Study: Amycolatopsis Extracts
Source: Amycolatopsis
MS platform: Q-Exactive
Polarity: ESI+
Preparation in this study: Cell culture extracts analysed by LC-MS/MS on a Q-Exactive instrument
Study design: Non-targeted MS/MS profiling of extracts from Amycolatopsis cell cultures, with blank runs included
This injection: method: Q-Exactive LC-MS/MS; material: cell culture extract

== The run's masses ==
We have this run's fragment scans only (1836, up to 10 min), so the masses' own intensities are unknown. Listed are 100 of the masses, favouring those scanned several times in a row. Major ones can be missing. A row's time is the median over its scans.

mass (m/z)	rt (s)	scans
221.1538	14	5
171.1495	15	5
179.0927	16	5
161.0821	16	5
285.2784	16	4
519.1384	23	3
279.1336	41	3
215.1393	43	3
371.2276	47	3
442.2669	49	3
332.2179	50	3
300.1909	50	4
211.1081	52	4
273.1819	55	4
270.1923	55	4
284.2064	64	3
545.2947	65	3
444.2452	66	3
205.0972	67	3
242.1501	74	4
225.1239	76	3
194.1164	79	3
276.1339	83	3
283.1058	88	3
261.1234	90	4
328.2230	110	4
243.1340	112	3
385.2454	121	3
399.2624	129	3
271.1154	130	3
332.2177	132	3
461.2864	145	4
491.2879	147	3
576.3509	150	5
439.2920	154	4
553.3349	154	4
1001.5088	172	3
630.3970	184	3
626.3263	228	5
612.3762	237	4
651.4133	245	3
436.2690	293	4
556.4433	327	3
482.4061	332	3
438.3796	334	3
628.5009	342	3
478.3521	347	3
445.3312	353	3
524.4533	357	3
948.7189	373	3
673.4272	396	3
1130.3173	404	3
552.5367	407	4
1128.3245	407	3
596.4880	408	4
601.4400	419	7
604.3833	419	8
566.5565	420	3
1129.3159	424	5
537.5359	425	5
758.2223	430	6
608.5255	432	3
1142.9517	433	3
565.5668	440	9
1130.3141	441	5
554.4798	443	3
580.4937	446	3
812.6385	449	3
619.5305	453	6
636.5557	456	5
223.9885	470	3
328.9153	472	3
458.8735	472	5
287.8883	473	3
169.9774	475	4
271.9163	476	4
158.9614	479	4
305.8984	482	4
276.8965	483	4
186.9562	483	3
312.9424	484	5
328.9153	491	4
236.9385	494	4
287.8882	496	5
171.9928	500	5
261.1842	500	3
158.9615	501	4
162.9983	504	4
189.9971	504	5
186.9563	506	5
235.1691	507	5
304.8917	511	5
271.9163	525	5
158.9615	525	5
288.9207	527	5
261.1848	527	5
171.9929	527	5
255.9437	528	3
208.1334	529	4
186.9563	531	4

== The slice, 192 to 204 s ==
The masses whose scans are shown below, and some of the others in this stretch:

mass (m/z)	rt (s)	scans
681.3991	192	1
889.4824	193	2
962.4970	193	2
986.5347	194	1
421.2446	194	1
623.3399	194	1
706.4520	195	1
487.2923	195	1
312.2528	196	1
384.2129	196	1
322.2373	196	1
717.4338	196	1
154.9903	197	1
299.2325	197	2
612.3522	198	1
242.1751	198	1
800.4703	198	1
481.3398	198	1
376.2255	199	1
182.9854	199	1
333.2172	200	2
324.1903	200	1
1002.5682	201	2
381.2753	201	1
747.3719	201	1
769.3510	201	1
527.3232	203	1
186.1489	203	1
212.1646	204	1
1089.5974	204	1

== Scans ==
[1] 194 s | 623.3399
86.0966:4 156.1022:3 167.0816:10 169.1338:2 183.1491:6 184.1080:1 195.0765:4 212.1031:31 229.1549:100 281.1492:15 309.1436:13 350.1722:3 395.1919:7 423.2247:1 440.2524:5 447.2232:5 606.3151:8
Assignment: C29H47N6O9+; most likely C29H46N6O9 as [M+H]+. No structure assigned. (p = 0.98).
Peak assignments: 606.3151: C29H44N5O9+ (NH3 lost); 447.2232: C22H31N4O6+; 395.1919: C18H27N4O6+; 281.1492: C14H21N2O4+; 229.1549: C11H21N2O3+; 212.1031: C9H14N3O3+; 183.1491: C10H19N2O+; 167.0816: C8H11N2O2+

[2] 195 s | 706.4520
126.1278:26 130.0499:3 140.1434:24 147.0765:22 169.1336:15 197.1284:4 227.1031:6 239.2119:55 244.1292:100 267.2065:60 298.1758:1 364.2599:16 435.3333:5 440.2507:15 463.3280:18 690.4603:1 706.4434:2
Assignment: Fragments with one fitting formula: 169.1336 C9H17N2O+, 147.0765 C5H11N2O3+, 140.1434 C9H18N+, 126.1278 C8H16N+.

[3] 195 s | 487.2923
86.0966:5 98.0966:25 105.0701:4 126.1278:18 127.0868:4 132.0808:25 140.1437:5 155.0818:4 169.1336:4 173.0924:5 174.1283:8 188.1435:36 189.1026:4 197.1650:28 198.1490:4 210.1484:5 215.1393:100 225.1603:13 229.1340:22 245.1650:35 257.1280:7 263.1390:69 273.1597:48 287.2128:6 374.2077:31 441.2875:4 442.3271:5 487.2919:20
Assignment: C26H39N4O5+; most likely C26H38N4O5 as [M+H]+. No structure assigned. (p = 0.75).
Peak assignments: 487.2919: C26H39N4O5+ (precursor); 374.2077: C20H28N3O4+; 287.2128: C18H27N2O+; 273.1597: C16H21N2O2+; 263.1390: C14H19N2O3+; 257.1280: C15H17N2O2+; 245.1650: C15H21N2O+; 229.1340: C14H17N2O+; 225.1603: C12H21N2O2+; 215.1393: C10H19N2O3+; 210.1484: C12H20NO2+; 197.1650: C11H21N2O+; 188.1435: C13H18N+; 174.1283: C12H16N+; 173.0924: C7H13N2O3+; 169.1336: C9H17N2O+; 140.1437: C9H18N+; 132.0808: C9H10N+; 126.1278: C8H16N+; 98.0966: C6H12N+; 86.0966: C5H12N+

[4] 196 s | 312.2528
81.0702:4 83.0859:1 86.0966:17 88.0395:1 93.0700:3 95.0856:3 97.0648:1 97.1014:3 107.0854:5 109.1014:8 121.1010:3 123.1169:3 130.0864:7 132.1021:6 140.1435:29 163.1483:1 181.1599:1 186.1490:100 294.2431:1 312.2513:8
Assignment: Ion formula C18H34NO3+; adduct and structure open. (p = 0.97). Class: Carboxylic acids and derivatives.
Peak assignments: 312.2513: C18H34NO3+ (precursor); 186.1490: C10H20NO2+; 140.1435: C9H18N+; 132.1021: C6H14NO2+; 130.0864: C6H12NO2+; 109.1014: C8H13+; 107.0854: C8H11+; 86.0966: C5H12N+; 81.0702: C6H9+

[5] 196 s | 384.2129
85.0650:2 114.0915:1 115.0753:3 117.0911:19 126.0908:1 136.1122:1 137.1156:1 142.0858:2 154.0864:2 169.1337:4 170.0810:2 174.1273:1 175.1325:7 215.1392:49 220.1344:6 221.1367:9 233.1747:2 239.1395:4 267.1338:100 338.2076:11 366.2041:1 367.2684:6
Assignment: C18H30N3O6+; most likely C18H29N3O6 as [M+H]+. No structure assigned. (p = 0.97).
Peak assignments: 338.2076: C17H28N3O4+ (CH2O2 lost); 267.1338: C13H19N2O4+; 239.1395: C12H19N2O3+; 220.1344: C13H18NO2+; 215.1392: C10H19N2O3+; 175.1325: C9H19O3+; 169.1337: C9H17N2O+; 117.0911: C6H13O2+

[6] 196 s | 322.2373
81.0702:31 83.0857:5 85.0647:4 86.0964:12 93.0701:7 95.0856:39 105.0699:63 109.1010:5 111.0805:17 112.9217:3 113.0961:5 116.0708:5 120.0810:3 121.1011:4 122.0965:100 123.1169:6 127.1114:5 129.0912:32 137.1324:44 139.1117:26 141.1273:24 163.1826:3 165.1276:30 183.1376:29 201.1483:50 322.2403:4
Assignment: Ion formula C19H32NO3+; adduct and structure open. (p = 0.96).
Peak assignments: 322.2403: C19H32NO3+ (precursor); 201.1483: C11H21O3+; 183.1376: C11H19O2+; 165.1276: C11H17O+; 141.1273: C9H17O+; 139.1117: C9H15O+; 137.1324: C10H17+; 129.0912: C7H13O2+; 127.1114: C8H15O+; 123.1169: C9H15+; 122.0965: C8H12N+; 116.0708: C5H10NO2+; 113.0961: C7H13O+; 111.0805: C7H11O+; 109.1010: C8H13+; 105.0699: C8H9+; 95.0856: C7H11+; 93.0701: C7H9+; 86.0964: C5H12N+; 83.0857: C6H11+; 81.0702: C6H9+

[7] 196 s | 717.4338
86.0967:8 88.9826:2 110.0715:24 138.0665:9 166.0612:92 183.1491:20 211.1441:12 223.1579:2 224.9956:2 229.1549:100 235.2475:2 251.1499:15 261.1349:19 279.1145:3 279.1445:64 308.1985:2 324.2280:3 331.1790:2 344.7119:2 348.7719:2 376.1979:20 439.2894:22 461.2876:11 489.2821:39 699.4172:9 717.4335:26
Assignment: C35H57N8O8+; most likely C35H56N8O8 as [M+H]+. No structure assigned. (p = 0.86).
Peak assignments: 717.4335: C35H57N8O8+ (precursor); 699.4172: C35H55N8O7+ (H2O lost); 489.2821: C24H37N6O5+; 261.1349: C13H17N4O2+; 229.1549: C11H21N2O3+; 211.1441: C11H19N2O2+; 183.1491: C10H19N2O+; 166.0612: C7H8N3O2+; 138.0665: C6H8N3O+; 110.0715: C5H8N3+; 86.0967: C5H12N+

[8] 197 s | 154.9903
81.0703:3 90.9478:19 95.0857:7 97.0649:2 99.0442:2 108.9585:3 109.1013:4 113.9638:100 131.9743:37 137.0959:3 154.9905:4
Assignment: Reads as iron adduct ion (FeC4H7N2O+). (p = 0.92)

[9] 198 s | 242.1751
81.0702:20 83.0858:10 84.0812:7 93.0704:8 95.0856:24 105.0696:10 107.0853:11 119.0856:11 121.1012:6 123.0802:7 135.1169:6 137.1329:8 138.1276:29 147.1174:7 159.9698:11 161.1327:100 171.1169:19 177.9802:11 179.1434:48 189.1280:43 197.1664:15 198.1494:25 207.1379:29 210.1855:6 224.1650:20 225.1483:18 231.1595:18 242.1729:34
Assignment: Ion formula C13H24NO3+; adduct and structure open. (p = 0.99).
Peak assignments: 242.1729: C13H24NO3+ (precursor); 225.1483: C13H21O3+ (NH3 lost); 224.1650: C13H22NO2+ (H2O lost); 207.1379: C13H19O2+ (H2O + NH3 lost); 198.1494: C11H20NO2+ (C2H4O lost); 189.1280: C13H17O+ (2 H2O + NH3 lost); 179.1434: C12H19O+ (CH5NO2 lost); 171.1169: C13H15+; 161.1327: C12H17+; 147.1174: C11H15+; 138.1276: C9H16N+; 137.1329: C10H17+; 135.1169: C10H15+; 123.0802: C8H11O+; 121.1012: C9H13+; 119.0856: C9H11+; 107.0853: C8H11+; 105.0696: C8H9+; 95.0856: C7H11+; 93.0704: C7H9+; 84.0812: C5H10N+; 83.0858: C6H11+; 81.0702: C6H9+

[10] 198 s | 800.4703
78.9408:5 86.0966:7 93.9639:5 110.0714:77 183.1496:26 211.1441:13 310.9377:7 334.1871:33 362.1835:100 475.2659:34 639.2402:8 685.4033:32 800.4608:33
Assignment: C39H62N9O9+; most likely C39H61N9O9 as [M+H]+. No structure assigned. (p = 0.88).
Peak assignments: 800.4608: C39H62N9O9+ (precursor); 211.1441: C11H19N2O2+; 183.1496: C10H19N2O+; 110.0714: C5H8N3+; 86.0966: C5H12N+

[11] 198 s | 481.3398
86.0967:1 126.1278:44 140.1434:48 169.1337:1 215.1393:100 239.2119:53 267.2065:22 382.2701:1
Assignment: Fragments with one fitting formula: 140.1434 C9H18N+, 126.1278 C8H16N+.

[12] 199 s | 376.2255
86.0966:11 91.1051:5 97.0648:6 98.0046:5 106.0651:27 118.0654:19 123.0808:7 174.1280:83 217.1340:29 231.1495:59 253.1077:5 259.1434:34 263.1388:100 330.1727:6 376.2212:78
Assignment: Ion formula probably C20H30N3O4+. (p = 0.88). Class: Carboxylic acids and derivatives.
Peak assignments: 376.2212: C20H30N3O4+ (precursor); 263.1388: C14H19N2O3+; 259.1434: C15H19N2O2+; 231.1495: C14H19N2O+; 217.1340: C13H17N2O+; 174.1280: C12H16N+; 123.0808: C8H11O+; 118.0654: C8H8N+; 106.0651: C7H8N+; 97.0648: C6H9O+; 86.0966: C5H12N+

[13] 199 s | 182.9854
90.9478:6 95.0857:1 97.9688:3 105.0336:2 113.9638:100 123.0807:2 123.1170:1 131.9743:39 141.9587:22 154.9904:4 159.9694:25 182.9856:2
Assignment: Likely inorganic or metal-containing ion. (p = 0.80)

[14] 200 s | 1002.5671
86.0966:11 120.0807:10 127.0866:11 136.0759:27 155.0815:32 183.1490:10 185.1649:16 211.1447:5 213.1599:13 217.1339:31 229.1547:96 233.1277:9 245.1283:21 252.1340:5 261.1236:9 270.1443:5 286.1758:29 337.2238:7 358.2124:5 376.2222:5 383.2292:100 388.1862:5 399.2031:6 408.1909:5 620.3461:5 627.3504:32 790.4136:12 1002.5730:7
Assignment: Ion formula probably C52H76N9O11+. (p = 0.56).
Peak assignments: 1002.5730: C52H76N9O11+ (precursor); 388.1862: C20H26N3O5+; 358.2124: C20H28N3O3+; 286.1758: C13H24N3O4+; 270.1443: C12H20N3O4+; 261.1236: C14H17N2O3+; 252.1340: C12H18N3O3+; 245.1283: C14H17N2O2+; 233.1277: C13H17N2O2+; 229.1547: C11H21N2O3+; 217.1339: C13H17N2O+; 213.1599: C11H21N2O2+; 211.1447: C11H19N2O2+; 185.1649: C10H21N2O+; 183.1490: C10H19N2O+; 155.0815: C7H11N2O2+; 136.0759: C8H10NO+; 127.0866: C6H11N2O+; 120.0807: C8H10N+; 86.0966: C5H12N+

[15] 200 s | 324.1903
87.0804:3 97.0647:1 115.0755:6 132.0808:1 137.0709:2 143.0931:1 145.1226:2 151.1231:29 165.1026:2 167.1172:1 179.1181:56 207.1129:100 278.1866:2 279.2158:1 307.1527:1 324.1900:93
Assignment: Fragments with one fitting formula: 151.1231 C9H15N2+, 115.0755 C6H11O2+. Tentative formulas, best first: C16H26N3O4+, score 0.36.

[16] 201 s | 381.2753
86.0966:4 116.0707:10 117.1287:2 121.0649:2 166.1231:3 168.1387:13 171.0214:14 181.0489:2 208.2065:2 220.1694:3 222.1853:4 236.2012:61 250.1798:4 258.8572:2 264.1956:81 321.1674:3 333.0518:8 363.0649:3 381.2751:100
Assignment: Ion formula probably C21H37N2O4+. Another ion of the same compound would help confirm this. (p = 0.53).
Peak assignments: 381.2751: C21H37N2O4+ (precursor); 264.1956: C16H26NO2+; 250.1798: C15H24NO2+; 236.2012: C15H26NO+; 222.1853: C14H24NO+; 168.1387: C10H18NO+; 116.0707: C5H10NO2+; 86.0966: C5H12N+

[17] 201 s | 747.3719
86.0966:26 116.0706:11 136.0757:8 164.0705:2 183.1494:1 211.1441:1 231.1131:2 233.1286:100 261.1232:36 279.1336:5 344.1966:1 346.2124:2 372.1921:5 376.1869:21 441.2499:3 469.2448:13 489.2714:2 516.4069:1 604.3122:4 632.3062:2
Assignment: C39H51N6O9+; most likely C39H50N6O9 as [M+H]+. No structure assigned. (p = 0.98). Class: Polypeptides.
Ranked candidates for C39H50N6O9 [M+H]+: CC(C)CC(NC(=O)C(Cc1ccccc1)NC(=O)C1CCC(=O)N1)C(=O)N1CCCC1C(=O)NC(Cc1ccc(O)cc1)C(=O)N1CCCC1C(=O)O (in silico): 0.18; none of these: 0.82
Peak assignments: 376.1869: C19H26N3O5+; 372.1921: C20H26N3O4+; 279.1336: C14H19N2O4+; 261.1232: C14H17N2O3+; 233.1286: C13H17N2O2+; 136.0757: C8H10NO+; 116.0706: C5H10NO2+; 86.0966: C5H12N+

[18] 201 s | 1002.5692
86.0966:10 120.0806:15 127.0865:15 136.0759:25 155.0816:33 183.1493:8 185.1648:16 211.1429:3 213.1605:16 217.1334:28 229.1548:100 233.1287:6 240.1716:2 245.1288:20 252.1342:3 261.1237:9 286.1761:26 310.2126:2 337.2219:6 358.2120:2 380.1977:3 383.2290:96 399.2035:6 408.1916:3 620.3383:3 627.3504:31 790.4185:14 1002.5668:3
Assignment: Ion formula probably C52H76N9O11+. (p = 0.56).
Peak assignments: 1002.5668: C52H76N9O11+ (precursor); 790.4185: C45H60NO11+; 337.2219: C16H33O7+; 286.1761: C13H24N3O4+; 261.1237: C14H17N2O3+; 245.1288: C14H17N2O2+; 233.1287: C13H17N2O2+; 229.1548: C11H21N2O3+; 217.1334: C13H17N2O+; 213.1605: C11H21N2O2+; 185.1648: C10H21N2O+; 183.1493: C10H19N2O+; 155.0816: C7H11N2O2+; 136.0759: C8H10NO+; 127.0865: C6H11N2O+; 120.0806: C8H10N+; 86.0966: C5H12N+

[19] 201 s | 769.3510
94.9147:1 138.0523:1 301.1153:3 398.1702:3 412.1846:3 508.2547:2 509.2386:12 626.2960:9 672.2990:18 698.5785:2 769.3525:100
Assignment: Comes out with scan 17, and the two masses fit one molecule, C39H50N6O9, as [M+H]+ there and [M+Na]+ here. So this ion is probably C39H50N6NaO9+.
Peak assignments: 769.3525: C39H50N6NaO9+ (precursor); 672.2990: C34H43N5NaO8+ (C5H7NO lost); 138.0523: C5H9NNaO2+

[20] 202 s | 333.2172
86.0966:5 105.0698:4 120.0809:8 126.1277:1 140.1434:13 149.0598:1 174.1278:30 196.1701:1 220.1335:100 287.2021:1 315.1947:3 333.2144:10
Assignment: Ion formula probably C19H29N2O3+. Another ion of the same compound would help confirm this. (p = 0.59).
Peak assignments: 333.2144: C19H29N2O3+ (precursor); 220.1335: C13H18NO2+; 174.1278: C12H16N+; 140.1434: C9H18N+; 120.0809: C8H10N+; 86.0966: C5H12N+

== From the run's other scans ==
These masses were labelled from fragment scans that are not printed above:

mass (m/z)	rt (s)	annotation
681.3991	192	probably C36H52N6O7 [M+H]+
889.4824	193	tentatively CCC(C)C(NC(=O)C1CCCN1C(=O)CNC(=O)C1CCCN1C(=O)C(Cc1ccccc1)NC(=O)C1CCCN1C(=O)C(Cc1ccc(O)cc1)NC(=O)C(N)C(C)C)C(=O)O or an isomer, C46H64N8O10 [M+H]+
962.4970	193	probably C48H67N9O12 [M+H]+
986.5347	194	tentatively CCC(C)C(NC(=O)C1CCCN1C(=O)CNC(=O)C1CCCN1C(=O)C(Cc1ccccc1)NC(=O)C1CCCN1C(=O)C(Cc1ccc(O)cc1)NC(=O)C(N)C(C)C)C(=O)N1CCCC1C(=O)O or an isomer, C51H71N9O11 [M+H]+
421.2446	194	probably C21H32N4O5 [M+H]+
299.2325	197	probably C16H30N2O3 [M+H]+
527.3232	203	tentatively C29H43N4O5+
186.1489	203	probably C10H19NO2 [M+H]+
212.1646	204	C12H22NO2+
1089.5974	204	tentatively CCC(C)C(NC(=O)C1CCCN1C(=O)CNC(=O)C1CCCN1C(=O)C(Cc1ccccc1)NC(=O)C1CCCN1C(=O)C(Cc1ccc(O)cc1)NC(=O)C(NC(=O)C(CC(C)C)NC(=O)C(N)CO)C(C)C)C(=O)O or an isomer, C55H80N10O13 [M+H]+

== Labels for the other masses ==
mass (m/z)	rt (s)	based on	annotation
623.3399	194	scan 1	probably C29H46N6O9 [M+H]+
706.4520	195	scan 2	unassigned
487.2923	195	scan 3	probably C26H38N4O5 [M+H]+
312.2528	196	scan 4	C18H34NO3+
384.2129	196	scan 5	probably C18H29N3O6 [M+H]+
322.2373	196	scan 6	C19H32NO3+
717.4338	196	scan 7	probably C35H56N8O8 [M+H]+
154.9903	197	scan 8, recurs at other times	probably an iron adduct ion (perhaps background, or a peak's tail)
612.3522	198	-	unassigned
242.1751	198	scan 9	C13H24NO3+
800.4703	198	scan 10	probably C39H61N9O9 [M+H]+
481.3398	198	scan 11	unassigned
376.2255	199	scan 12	tentatively C20H30N3O4+
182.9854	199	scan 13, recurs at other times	probably an inorganic or metal-containing ion (perhaps background, or a peak's tail)
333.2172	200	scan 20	tentatively C19H29N2O3+
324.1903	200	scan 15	unassigned
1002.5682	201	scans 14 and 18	tentatively C52H76N9O11+
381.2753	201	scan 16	tentatively C21H37N2O4+
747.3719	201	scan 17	probably C39H50N6O9 [M+H]+
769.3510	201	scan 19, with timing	probably [M+Na]+ of the molecule that gives 747.3719 (C39H50N6O9)

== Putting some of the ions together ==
- At 201 s, 2 masses probably come from one molecule, C39H50N6O9: 747.3719 [M+H]+ and 769.3510 [M+Na]+.